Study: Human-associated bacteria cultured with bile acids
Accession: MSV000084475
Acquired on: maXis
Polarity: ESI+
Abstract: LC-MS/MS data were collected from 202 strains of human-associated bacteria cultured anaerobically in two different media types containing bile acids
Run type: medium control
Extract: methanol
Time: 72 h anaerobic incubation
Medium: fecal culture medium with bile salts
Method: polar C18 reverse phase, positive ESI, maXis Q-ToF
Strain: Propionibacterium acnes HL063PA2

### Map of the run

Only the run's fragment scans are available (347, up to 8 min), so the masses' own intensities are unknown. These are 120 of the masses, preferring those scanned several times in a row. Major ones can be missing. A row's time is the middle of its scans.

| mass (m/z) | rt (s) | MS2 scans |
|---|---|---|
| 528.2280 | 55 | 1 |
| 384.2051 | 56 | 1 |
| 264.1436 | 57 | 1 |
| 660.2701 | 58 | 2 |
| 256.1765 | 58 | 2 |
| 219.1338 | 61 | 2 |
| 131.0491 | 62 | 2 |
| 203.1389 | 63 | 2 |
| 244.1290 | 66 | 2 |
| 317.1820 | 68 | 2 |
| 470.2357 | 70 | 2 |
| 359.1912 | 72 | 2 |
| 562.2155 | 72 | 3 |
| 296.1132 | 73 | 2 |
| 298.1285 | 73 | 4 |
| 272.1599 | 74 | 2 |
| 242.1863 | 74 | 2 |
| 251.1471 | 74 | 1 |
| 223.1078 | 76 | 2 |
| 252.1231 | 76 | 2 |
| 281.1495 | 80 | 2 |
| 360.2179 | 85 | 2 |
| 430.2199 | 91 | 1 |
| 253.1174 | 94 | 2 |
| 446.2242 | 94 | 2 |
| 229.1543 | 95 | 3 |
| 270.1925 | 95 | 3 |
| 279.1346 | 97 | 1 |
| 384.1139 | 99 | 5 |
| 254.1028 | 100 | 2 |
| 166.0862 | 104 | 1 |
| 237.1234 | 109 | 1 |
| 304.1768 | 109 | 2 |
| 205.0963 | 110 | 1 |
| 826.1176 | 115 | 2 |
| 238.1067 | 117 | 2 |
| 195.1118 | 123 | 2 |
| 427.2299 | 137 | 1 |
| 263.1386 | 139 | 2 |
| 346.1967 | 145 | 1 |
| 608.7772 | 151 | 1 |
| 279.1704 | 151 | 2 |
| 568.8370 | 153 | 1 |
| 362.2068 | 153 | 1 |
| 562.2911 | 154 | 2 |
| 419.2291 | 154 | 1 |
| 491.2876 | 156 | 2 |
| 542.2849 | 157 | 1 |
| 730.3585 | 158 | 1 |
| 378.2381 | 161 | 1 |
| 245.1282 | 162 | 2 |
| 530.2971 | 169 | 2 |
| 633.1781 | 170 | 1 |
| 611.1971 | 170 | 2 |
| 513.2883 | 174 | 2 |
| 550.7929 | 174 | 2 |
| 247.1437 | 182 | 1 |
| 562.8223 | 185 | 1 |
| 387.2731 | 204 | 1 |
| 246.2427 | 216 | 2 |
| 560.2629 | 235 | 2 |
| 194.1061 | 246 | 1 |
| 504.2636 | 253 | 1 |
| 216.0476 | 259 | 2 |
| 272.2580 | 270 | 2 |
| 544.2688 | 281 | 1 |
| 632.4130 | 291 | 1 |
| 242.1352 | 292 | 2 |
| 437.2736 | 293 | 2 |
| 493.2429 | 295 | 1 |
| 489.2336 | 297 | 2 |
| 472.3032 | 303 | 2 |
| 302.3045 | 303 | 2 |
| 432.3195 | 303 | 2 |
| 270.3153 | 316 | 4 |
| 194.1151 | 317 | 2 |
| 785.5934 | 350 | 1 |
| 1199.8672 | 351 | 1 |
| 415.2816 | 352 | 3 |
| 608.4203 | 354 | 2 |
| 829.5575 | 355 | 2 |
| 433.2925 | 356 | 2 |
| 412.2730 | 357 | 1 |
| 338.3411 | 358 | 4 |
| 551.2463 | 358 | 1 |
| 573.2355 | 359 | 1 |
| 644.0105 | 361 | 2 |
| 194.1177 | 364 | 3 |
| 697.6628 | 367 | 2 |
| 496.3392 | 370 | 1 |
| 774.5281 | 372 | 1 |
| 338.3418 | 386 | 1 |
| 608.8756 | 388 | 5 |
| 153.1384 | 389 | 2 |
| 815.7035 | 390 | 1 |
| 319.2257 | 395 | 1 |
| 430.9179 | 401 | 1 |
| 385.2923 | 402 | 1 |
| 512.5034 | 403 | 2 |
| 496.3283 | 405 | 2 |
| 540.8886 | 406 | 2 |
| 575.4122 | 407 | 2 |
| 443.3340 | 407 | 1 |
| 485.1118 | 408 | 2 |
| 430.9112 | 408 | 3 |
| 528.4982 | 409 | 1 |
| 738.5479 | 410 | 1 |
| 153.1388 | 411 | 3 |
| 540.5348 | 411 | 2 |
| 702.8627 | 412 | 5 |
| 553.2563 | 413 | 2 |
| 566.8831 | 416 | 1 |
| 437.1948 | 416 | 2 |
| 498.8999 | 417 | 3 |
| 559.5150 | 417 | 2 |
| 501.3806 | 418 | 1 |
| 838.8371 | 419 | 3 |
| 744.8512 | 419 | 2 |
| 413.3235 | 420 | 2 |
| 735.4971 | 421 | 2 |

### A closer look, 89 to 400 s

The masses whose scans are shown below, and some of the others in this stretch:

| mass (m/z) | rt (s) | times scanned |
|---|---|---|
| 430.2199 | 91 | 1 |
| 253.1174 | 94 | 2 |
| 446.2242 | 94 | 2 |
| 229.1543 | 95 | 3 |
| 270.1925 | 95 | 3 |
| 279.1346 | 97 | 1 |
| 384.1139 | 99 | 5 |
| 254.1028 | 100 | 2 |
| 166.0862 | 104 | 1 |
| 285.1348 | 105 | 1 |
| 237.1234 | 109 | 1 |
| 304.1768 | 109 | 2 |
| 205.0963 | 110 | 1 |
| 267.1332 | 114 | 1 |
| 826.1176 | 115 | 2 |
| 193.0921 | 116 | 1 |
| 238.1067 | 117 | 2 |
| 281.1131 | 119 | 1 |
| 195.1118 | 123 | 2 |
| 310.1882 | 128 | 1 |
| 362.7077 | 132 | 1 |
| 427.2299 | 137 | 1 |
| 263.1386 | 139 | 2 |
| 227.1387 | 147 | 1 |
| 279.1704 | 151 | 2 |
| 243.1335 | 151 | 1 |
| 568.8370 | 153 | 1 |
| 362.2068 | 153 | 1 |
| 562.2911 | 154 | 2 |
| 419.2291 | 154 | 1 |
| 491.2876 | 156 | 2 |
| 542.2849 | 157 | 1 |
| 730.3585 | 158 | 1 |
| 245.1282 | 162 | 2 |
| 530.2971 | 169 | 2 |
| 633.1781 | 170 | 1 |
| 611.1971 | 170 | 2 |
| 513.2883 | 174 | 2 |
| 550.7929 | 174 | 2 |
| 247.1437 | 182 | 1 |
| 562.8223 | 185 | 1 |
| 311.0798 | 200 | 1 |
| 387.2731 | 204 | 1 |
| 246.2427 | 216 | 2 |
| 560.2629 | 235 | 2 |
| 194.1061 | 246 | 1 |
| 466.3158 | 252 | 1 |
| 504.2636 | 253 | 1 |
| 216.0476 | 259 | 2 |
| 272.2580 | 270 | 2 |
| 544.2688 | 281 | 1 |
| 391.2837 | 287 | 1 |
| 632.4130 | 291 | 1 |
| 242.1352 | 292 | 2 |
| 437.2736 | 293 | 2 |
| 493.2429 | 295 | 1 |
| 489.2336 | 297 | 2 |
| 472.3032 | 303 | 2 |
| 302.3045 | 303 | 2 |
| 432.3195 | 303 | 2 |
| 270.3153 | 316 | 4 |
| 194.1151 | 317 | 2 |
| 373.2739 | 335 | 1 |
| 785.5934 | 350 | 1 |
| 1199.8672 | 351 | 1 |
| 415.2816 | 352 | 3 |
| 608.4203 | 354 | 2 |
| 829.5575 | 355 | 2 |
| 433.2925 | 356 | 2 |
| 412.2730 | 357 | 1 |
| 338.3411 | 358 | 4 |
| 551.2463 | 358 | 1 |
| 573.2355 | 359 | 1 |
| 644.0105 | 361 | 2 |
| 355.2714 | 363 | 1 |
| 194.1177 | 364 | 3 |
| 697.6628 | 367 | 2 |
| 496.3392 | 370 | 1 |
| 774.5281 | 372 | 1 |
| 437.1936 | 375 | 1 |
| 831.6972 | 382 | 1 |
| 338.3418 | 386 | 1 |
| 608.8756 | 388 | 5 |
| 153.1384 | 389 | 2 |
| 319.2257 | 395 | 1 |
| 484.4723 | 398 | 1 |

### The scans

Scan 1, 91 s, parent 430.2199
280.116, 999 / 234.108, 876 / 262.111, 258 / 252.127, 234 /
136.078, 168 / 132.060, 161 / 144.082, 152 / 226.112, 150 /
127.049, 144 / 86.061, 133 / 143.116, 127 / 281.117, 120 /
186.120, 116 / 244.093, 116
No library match. No formula scored well. Small ions: 127.049 C5H7N2O2+, 86.061 C4H8NO+.

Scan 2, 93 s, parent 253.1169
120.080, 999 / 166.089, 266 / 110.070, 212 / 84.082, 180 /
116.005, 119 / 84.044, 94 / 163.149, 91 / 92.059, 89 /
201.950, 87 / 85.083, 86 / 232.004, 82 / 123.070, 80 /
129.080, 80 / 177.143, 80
Ion formula C12H17N2O4+; adduct and structure open. This scan alone may not settle the call.

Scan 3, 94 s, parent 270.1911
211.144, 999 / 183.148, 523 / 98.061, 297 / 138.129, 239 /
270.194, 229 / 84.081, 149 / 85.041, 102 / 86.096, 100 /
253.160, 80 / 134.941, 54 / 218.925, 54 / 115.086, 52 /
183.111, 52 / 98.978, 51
Tentative composition C12H24N5O2+. This scan alone may not settle the call. Confidence 0.71.
Annotated peaks:
84.081: C5H10N+
86.096: C5H12N+
115.086: C5H11N2O+
183.148: C10H19N2O+
211.144: C11H19N2O2+
270.194: C12H24N5O2+ (precursor)
Candidates for C12H23N5O2 [M+H]+, with the chance of each:
cyclo(L-Leu-Arg), CC(C)CC1NC(=O)C(CCCNC(=N)N)NC1=O: 25%
CCC(C)C1NC(=O)C(CCCNC(=N)N)NC1=O (in silico): 3%
not listed: 72%

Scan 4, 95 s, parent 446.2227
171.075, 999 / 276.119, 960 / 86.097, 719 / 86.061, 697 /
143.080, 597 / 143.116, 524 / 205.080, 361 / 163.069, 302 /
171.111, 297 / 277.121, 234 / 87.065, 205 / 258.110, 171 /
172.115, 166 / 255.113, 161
C18H32N5O8+; most likely C18H31N5O8 as [M+H]+. No structure assigned. This scan alone may not settle the call. Confidence 0.71.
Annotated peaks:
86.061: C4H8NO+
86.097: C5H12N+
171.075: C5H9N5O2+•
255.113: C15H15N2O2+
258.110: C12H18O6+•
276.119: C10H18N3O6+

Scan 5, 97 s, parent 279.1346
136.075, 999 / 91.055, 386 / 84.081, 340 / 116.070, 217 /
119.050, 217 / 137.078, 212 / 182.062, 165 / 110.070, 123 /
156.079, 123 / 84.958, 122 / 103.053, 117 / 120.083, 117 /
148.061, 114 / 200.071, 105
C14H19N2O4+; most likely C14H18N2O4 as [M+H]+. No structure assigned. This scan alone may not settle the call. Confidence 0.89.
Annotated peaks:
84.081: C5H10N+
91.055: C7H7+
116.070: C5H10NO2+
136.075: C8H10NO+
148.061: C5H10NO4+
200.071: C12H10NO2+

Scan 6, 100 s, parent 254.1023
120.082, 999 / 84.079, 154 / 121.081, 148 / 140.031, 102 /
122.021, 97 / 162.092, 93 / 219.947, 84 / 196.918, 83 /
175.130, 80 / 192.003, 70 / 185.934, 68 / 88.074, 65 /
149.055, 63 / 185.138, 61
Tentative composition C12H16NO5+. This scan alone may not settle the call.

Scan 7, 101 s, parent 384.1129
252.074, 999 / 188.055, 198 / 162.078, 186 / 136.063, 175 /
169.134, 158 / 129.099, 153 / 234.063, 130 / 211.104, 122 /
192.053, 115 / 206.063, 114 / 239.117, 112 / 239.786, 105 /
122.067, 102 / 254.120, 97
[M+H]+ of C14H17N5O8; best candidate, uncertain: S-N6-succinyladenosine, O=C(O)CC(Nc1ncnc2c1ncn2C1OC(CO)C(O)C1O)C(=O)O. This scan alone may not settle the call. Confidence 0.57.
Annotated peaks:
136.063: C7H8N2O+•
162.078: C7H8N5+
188.055: C7H10NO5+
192.053: C9H8N2O3+•
234.063: C9H8N5O3+
252.074: C11H12N2O5+•
Candidates for C14H17N5O8 [M+H]+, with the chance of each:
S-N6-succinyladenosine, O=C(O)CC(Nc1ncnc2c1ncn2C1OC(CO)C(O)C1O)C(=O)O: 57%
not listed: 43%

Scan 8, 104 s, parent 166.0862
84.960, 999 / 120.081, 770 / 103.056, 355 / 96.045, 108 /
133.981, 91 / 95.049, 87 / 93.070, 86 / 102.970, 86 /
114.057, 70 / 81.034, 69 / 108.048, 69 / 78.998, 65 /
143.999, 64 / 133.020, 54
Ion formula C9H12NO2+; adduct and structure open. This scan alone may not settle the call.

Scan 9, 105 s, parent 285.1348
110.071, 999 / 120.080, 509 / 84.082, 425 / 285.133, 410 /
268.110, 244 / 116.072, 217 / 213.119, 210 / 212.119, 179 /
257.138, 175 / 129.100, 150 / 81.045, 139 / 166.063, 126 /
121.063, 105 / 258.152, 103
Tentative composition C15H17N4O2+. Confidence 0.70.
Annotated peaks:
81.045: C4H5N2+
110.071: C5H8N3+
120.080: C8H10N+
121.063: C6H7N3+•
212.119: C13H14N3+
285.133: C15H17N4O2+ (precursor)
Candidates for C15H16N4O2 [M+H]+, with the chance of each:
CYCLO(-HIS-PHE), O=C1NC(Cc2cnc[nH]2)C(=O)NC1Cc1ccccc1: 35%
not listed: 65%

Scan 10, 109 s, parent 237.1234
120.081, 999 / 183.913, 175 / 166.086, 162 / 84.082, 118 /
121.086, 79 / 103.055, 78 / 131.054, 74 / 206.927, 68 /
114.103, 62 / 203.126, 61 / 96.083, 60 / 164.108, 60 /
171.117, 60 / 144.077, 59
C12H17N2O3+; most likely C12H16N2O3 as [M+H]+. No structure assigned. Confidence 0.80. Likely class: Carboxylic acids and derivatives.
Annotated peaks:
84.082: C5H10N+
103.055: C8H7+
120.081: C8H10N+
164.108: C10H14NO+
166.086: C9H12NO2+
Candidates for C12H16N2O3 [M+H]+, with the chance of each:
beta-Ala-Phe, NCCC(=O)NC(Cc1ccccc1)C(=O)O: 21%
Ala-phe, CC(N)C(=O)NC(Cc1ccccc1)C(=O)O: 15%
not listed: 64%

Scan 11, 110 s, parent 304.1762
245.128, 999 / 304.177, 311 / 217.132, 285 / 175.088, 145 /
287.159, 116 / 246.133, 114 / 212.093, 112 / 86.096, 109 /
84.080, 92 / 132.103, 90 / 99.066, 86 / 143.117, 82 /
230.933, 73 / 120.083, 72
[M+H]+ of C15H21N5O2; a weak lead is N=C(N)NCCCC1NC(=O)C(Cc2ccccc2)NC1=O or something close to it. This scan alone may not settle the call. Confidence 0.64.
Annotated peaks:
86.096: C5H12N+
143.117: C7H15N2O+
217.132: C11H15N5+•
245.128: C14H17N2O2+
304.177: C15H22N5O2+ (precursor)

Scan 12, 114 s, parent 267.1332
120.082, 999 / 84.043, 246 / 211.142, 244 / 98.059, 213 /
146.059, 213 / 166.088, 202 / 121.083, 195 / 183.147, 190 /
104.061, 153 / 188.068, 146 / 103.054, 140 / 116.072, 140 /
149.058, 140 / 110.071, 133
Tentative composition C13H19N2O4+. This scan alone may not settle the call.

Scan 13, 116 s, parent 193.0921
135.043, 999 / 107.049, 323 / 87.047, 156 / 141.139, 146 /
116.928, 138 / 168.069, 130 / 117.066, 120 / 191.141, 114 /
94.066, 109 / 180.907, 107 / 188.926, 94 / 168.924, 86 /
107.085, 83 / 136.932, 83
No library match. No formula scored well. Small ions: 117.066 C4H9N2O2+.

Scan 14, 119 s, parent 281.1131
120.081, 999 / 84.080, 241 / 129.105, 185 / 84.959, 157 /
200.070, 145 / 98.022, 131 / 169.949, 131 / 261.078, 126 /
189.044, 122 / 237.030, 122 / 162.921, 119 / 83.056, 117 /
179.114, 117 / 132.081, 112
C13H17N2O5+; most likely C13H16N2O5 as [M+H]+. No structure assigned. Confidence 0.84.
Annotated peaks:
84.080: C5H10N+
120.081: C8H10N+
132.081: C9H10N+
200.070: C12H10NO2+

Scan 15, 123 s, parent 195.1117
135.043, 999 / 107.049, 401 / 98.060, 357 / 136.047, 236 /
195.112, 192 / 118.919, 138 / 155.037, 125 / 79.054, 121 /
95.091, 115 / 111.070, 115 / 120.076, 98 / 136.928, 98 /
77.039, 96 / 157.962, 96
Ion formula C10H15N2O2+; adduct and structure open. This scan alone may not settle the call. Confidence 0.94.
Annotated peaks:
77.039: C6H5+
79.054: C6H7+
98.060: C5H8NO+
107.049: C7H7O+
135.043: C8H7O2+
195.112: C10H15N2O2+ (precursor)
Candidates for C10H14N2O2 [M+H]+, with the chance of each:
O=C1C2CCCN2C(=O)C2CCCN12: 38%
C=CCC1NC(=O)C2CCCN2C1=O: 4%
3,6-bis(prop-2-enyl)piperazine-2,5-dione, C=CCC1NC(=O)C(CC=C)NC1=O: 3%
not listed: 55%

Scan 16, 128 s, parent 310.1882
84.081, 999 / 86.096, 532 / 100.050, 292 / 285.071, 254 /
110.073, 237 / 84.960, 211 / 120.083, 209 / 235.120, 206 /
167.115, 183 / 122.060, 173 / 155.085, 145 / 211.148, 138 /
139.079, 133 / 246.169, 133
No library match. No formula scored well. Small ions: 155.085 C12H11+, 100.050 C3H6N3O+, 86.096 C5H12N+, 84.081 C5H10N+. Possible markers: 86.096 (leucine or isoleucine immonium), 84.081 (lysine or pipecolate immonium).

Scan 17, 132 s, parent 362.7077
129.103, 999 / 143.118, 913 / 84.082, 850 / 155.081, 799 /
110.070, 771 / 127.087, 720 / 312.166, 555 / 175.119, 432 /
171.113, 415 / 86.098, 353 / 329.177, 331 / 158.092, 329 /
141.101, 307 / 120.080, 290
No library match. No formula scored well. Small ions: 158.092 C6H12N3O2+, 143.118 C7H15N2O+, 129.103 C6H13N2O+, 127.087 C6H11N2O+, 120.080 C8H10N+, 84.082 C5H10N+. Possible markers: 120.080 (phenylalanine immonium), 84.082 (lysine or pipecolate immonium).

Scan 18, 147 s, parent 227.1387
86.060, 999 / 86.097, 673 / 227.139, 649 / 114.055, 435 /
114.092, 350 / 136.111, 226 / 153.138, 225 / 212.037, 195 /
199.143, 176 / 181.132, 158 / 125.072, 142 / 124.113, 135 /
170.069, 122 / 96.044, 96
C11H18N2O3, [M+H]+: cyclo(L-Leu-L-4-Hyp) or an isomer (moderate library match). CC(C)CC1NC(=O)C2CC(O)CN2C1=O.
Annotated peaks:
86.060: C4H8NO+
86.097: C5H12N+
114.055: C5H8NO2+
114.092: C6H12NO+
136.111: C9H14N+
153.138: C9H17N2+
170.069: C7H10N2O3+•
181.132: C10H17N2O+
199.143: C10H19N2O2+
227.139: C11H19N2O3+ (precursor)

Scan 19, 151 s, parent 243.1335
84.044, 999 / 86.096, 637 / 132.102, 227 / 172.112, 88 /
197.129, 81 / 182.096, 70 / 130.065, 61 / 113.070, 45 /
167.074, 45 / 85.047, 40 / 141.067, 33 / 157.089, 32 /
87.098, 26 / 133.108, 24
Ion formula C11H19N2O4+; adduct and structure open. Confidence 1.00.
Annotated peaks:
84.044: C4H6NO+
86.096: C5H12N+
113.070: C5H9N2O+
130.065: C9H8N+
132.102: C6H14NO2+
197.129: C10H17N2O2+

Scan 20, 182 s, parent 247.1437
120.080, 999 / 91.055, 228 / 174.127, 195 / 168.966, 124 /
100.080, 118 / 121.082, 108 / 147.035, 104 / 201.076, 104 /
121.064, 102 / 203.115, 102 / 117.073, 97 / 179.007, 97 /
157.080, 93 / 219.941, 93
Ion formula C14H19N2O2+; adduct and structure open. Confidence 0.90. Likely class: Carboxylic acids and derivatives.
Annotated peaks:
91.055: C7H7+
120.080: C8H10N+
121.064: C8H9O+
174.127: C12H16N+

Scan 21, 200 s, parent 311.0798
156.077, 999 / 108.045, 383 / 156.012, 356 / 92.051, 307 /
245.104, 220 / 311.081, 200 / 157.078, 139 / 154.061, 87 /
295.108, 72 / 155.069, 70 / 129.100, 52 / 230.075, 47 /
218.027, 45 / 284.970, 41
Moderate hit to Sulfadimethoxine, COc1cc(NS(=O)(=O)c2ccc(N)cc2)nc(OC)n1; C12H14N4O4S as [M+H]+. The formula is firmer than the structure. The spectrum does not separate it from Sulfadoxine (COc1ncnc(NS(=O)(=O)c2ccc(N)cc2)c1OC).
Annotated peaks:
108.045: C6H6NO+
154.061: C6H8N3O2+
156.012: C6H6NO2S+
156.077: C6H10N3O2+
218.027: C11H8NO2S+
245.104: C12H13N4O2+
311.081: C12H15N4O4S+ (precursor)

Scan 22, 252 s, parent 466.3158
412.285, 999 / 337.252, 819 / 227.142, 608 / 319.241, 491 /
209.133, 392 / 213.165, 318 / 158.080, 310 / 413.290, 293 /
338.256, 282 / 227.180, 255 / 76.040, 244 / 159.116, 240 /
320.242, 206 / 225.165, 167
Tentative: glycocholic acid (C26H43NO6, [M+H]+), CC(CCC(O)=NCC(=O)O)C1CCC2C3C(O)CC4CC(O)CCC4(C)C3CC(O)C12C, or a close isomer.
Annotated peaks:
76.040: C2H6NO2+
158.080: C7H12NO3+
159.116: C12H15+
209.133: C16H17+
213.165: C16H21+
227.142: C16H19O+
227.180: C17H23+
319.241: C24H31+
337.252: C24H33O+
412.285: C26H38NO3+

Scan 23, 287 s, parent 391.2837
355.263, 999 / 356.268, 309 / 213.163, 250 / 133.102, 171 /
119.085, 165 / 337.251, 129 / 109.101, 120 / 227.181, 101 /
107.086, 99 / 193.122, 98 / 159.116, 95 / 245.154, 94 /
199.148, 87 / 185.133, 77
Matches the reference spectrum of cholic acid. Formula C24H40O5, ion [M+H-H2O]+, structure CC(CCC(=O)O)C1CCC2C3C(O)CC4CC(O)CCC4(C)C3CC(O)C12C. Ambiguous: Cygnocholic acid (CC(CCC(=O)O)C1CC(O)C2C3C(O)CC4CC(O)CCC4(C)C3CCC12C) fits too.
Annotated peaks:
107.086: C8H11+
109.101: C8H13+
119.085: C9H11+
133.102: C10H13+
159.116: C12H15+
193.122: C12H17O2+
199.148: C15H19+
213.163: C16H21+
245.154: C16H21O2+
337.251: C24H33O+
355.263: C24H35O2+

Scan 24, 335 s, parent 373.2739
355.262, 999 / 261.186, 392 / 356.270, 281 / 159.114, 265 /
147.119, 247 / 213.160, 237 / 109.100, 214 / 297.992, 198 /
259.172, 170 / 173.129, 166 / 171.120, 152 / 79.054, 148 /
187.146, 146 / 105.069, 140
Ion formula C24H37O3+; adduct and structure open. Confidence 1.00.
Annotated peaks:
79.054: C6H7+
105.069: C8H9+
109.100: C8H13+
261.186: C17H25O2+
355.262: C24H35O2+
356.270: C24H36O2+•

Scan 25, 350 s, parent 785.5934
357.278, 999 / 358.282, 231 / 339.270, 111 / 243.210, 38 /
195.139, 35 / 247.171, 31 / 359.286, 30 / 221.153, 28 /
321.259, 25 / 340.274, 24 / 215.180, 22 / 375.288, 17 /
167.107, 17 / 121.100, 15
Ion formula C48H81O8+; adduct and structure open. Confidence 1.00. Likely class: Steroids and steroid derivatives.
Annotated peaks:
357.278: C24H37O2+

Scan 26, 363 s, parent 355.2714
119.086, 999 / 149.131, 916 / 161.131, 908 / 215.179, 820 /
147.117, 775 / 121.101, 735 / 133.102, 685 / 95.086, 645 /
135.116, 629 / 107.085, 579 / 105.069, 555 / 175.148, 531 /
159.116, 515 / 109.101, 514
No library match. No formula scored well. Small ions: 147.117 C11H15+, 135.116 C10H15+, 133.102 C10H13+, 121.101 C9H13+, 119.086 C9H11+, 109.101 C8H13+, 107.085 C8H11+, 105.069 C8H9+, 95.086 C7H11+.

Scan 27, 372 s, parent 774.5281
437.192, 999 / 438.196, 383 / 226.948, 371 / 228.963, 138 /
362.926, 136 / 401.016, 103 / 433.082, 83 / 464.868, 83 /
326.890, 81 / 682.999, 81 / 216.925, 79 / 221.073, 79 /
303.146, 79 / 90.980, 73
A weak lead: PS 35:2, C41H76NO10P, [M+H]+. Confidence 0.58.
Annotated peaks:
437.192: C19H34O9P+

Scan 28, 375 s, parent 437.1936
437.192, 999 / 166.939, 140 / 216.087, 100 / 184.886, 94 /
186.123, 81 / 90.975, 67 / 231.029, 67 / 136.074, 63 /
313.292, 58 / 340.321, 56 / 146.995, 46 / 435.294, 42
Tentative composition C24H30NaO6+. This scan alone may not settle the call.

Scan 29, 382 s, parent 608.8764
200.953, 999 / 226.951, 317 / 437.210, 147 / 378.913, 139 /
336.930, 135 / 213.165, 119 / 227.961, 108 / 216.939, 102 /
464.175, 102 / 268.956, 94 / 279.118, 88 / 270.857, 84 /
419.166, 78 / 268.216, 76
Reads as inorganic or metal-containing ion. This scan alone may not settle the call. Confidence 0.78.

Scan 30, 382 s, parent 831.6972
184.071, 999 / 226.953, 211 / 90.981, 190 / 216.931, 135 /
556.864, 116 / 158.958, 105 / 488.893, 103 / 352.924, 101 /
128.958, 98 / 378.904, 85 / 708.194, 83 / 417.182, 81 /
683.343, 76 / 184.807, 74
Tentative composition C47H96N2O7P+. This scan alone may not settle the call.

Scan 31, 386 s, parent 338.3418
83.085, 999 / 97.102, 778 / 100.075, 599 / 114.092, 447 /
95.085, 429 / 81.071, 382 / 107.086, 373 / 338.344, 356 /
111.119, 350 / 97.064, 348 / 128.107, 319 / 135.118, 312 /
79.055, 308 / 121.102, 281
C22H44NO+; most likely C22H43NO as [M+H]+. No structure assigned. Confidence 0.96. Likely class: Fatty Acyls.
Annotated peaks:
79.055: C6H7+
83.085: C6H11+
95.085: C7H11+
97.064: C6H9O+
97.102: C7H13+
100.075: C5H10NO+
107.086: C8H11+
114.092: C6H12NO+
121.102: C9H13+
128.107: C7H14NO+
338.344: C22H44NO+ (precursor)

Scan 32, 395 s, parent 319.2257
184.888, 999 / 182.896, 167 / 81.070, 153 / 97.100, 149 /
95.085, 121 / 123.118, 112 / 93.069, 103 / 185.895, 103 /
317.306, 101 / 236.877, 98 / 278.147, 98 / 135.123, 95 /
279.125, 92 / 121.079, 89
Ion formula C18H32NaO3+; adduct and structure open. This ion alone may not settle the call. Much of the strong signal is not assigned to this ion.

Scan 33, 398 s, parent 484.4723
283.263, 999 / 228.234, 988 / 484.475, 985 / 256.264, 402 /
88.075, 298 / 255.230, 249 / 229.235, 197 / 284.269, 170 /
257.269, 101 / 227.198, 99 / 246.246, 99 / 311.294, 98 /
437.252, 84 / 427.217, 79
Ion formula C30H62NO3+; adduct and structure open. This scan alone may not settle the call. Confidence 0.94.
Annotated peaks:
88.075: C4H10NO+
255.230: C16H31O2+
256.264: C16H34NO+
283.263: C18H35O2+
311.294: C20H39O2+
484.475: C30H62NO3+ (precursor)

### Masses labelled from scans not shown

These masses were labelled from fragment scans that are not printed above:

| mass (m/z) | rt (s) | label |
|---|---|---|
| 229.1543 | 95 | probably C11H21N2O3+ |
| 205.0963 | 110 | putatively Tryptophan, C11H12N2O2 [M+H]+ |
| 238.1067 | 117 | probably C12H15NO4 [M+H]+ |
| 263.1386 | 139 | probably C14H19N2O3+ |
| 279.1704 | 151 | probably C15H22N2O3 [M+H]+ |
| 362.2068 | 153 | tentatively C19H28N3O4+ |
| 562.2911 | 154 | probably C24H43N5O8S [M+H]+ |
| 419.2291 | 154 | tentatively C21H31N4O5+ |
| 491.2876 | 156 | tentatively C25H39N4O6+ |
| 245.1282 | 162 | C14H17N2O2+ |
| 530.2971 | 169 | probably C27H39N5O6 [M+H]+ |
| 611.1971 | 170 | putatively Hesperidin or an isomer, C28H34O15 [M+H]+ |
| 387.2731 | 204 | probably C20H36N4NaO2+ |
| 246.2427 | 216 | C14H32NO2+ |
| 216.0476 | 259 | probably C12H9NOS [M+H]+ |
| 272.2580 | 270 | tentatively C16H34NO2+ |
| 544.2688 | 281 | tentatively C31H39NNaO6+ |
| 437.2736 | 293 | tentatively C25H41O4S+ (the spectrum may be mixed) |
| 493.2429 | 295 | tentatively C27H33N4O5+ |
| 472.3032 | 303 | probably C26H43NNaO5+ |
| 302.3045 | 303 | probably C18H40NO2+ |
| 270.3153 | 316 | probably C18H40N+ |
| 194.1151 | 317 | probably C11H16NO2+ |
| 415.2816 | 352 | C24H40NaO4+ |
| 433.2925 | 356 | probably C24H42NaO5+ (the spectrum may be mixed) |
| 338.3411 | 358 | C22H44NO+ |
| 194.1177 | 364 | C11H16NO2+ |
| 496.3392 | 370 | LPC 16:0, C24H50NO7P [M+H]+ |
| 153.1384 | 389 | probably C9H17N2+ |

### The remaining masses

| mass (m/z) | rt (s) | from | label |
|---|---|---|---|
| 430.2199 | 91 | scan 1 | unassigned |
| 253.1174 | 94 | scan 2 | probably C12H17N2O4+ |
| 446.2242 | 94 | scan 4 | probably C18H31N5O8 [M+H]+ |
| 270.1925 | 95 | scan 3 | tentatively C12H24N5O2+ |
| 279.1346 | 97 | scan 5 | probably C14H18N2O4 [M+H]+ |
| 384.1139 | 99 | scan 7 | tentatively S-N6-succinyladenosine, C14H17N5O8 [M+H]+ |
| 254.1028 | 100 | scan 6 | tentatively C12H16NO5+ |
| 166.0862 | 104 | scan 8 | probably C9H12NO2+ |
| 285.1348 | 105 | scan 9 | tentatively C15H17N4O2+ |
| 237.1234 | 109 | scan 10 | probably C12H16N2O3 [M+H]+ |
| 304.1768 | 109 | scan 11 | tentatively N=C(N)NCCCC1NC(=O)C(Cc2ccccc2)NC1=O or an isomer, C15H21N5O2 [M+H]+ |
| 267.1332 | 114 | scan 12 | tentatively C13H19N2O4+ |
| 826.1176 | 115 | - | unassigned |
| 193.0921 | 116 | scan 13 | unassigned |
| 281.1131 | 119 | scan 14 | probably C13H16N2O5 [M+H]+ |
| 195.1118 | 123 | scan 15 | probably C10H15N2O2+ |
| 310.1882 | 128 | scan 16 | unassigned |
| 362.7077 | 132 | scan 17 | unassigned |
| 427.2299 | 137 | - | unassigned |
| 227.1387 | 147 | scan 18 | tentatively cyclo(L-Leu-L-4-Hyp) or an isomer, C11H18N2O3 [M+H]+ |
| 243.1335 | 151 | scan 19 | C11H19N2O4+ |
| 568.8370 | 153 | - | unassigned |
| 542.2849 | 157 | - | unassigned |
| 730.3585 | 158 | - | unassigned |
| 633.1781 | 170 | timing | probably [M+Na]+ of the molecule that gives 611.1971 (putatively Hesperidin or an isomer) |
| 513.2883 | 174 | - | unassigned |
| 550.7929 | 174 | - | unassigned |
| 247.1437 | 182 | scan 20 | C14H19N2O2+ |
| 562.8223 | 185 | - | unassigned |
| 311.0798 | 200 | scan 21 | tentatively Sulfadimethoxine or an isomer, C12H14N4O4S [M+H]+, often an added standard |
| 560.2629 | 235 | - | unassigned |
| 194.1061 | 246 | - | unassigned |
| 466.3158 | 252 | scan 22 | tentatively glycocholic acid or an isomer, C26H43NO6 [M+H]+ |
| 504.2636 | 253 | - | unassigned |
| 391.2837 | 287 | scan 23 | putatively cholic acid or an isomer, C24H40O5 [M+H-H2O]+ |
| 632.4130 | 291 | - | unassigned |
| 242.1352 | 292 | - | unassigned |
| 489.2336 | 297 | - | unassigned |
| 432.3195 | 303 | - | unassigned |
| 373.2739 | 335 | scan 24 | C24H37O3+ |
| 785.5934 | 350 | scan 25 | C48H81O8+ |
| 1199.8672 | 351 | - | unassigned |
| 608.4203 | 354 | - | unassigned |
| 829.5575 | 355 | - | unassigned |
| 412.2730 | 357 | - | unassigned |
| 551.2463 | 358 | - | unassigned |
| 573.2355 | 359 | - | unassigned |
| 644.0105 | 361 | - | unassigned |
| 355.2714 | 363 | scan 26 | unassigned |
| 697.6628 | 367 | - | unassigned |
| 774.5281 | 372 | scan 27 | tentatively PS 35:2, C41H76NO10P [M+H]+ |
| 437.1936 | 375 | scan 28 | tentatively C24H30NaO6+ |
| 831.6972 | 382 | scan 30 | tentatively C47H96N2O7P+ |
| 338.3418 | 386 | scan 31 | probably C22H43NO [M+H]+ |
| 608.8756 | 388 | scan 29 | probably an inorganic or metal-containing ion |
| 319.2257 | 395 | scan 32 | probably C18H32NaO3+ (the spectrum may be mixed) |
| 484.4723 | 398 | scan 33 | probably C30H62NO3+ |

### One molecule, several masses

- At 170 s, 2 masses probably come from one molecule, putatively Hesperidin or an isomer (C28H34O15): 611.1971 [M+H]+ and 633.1781 [M+Na]+.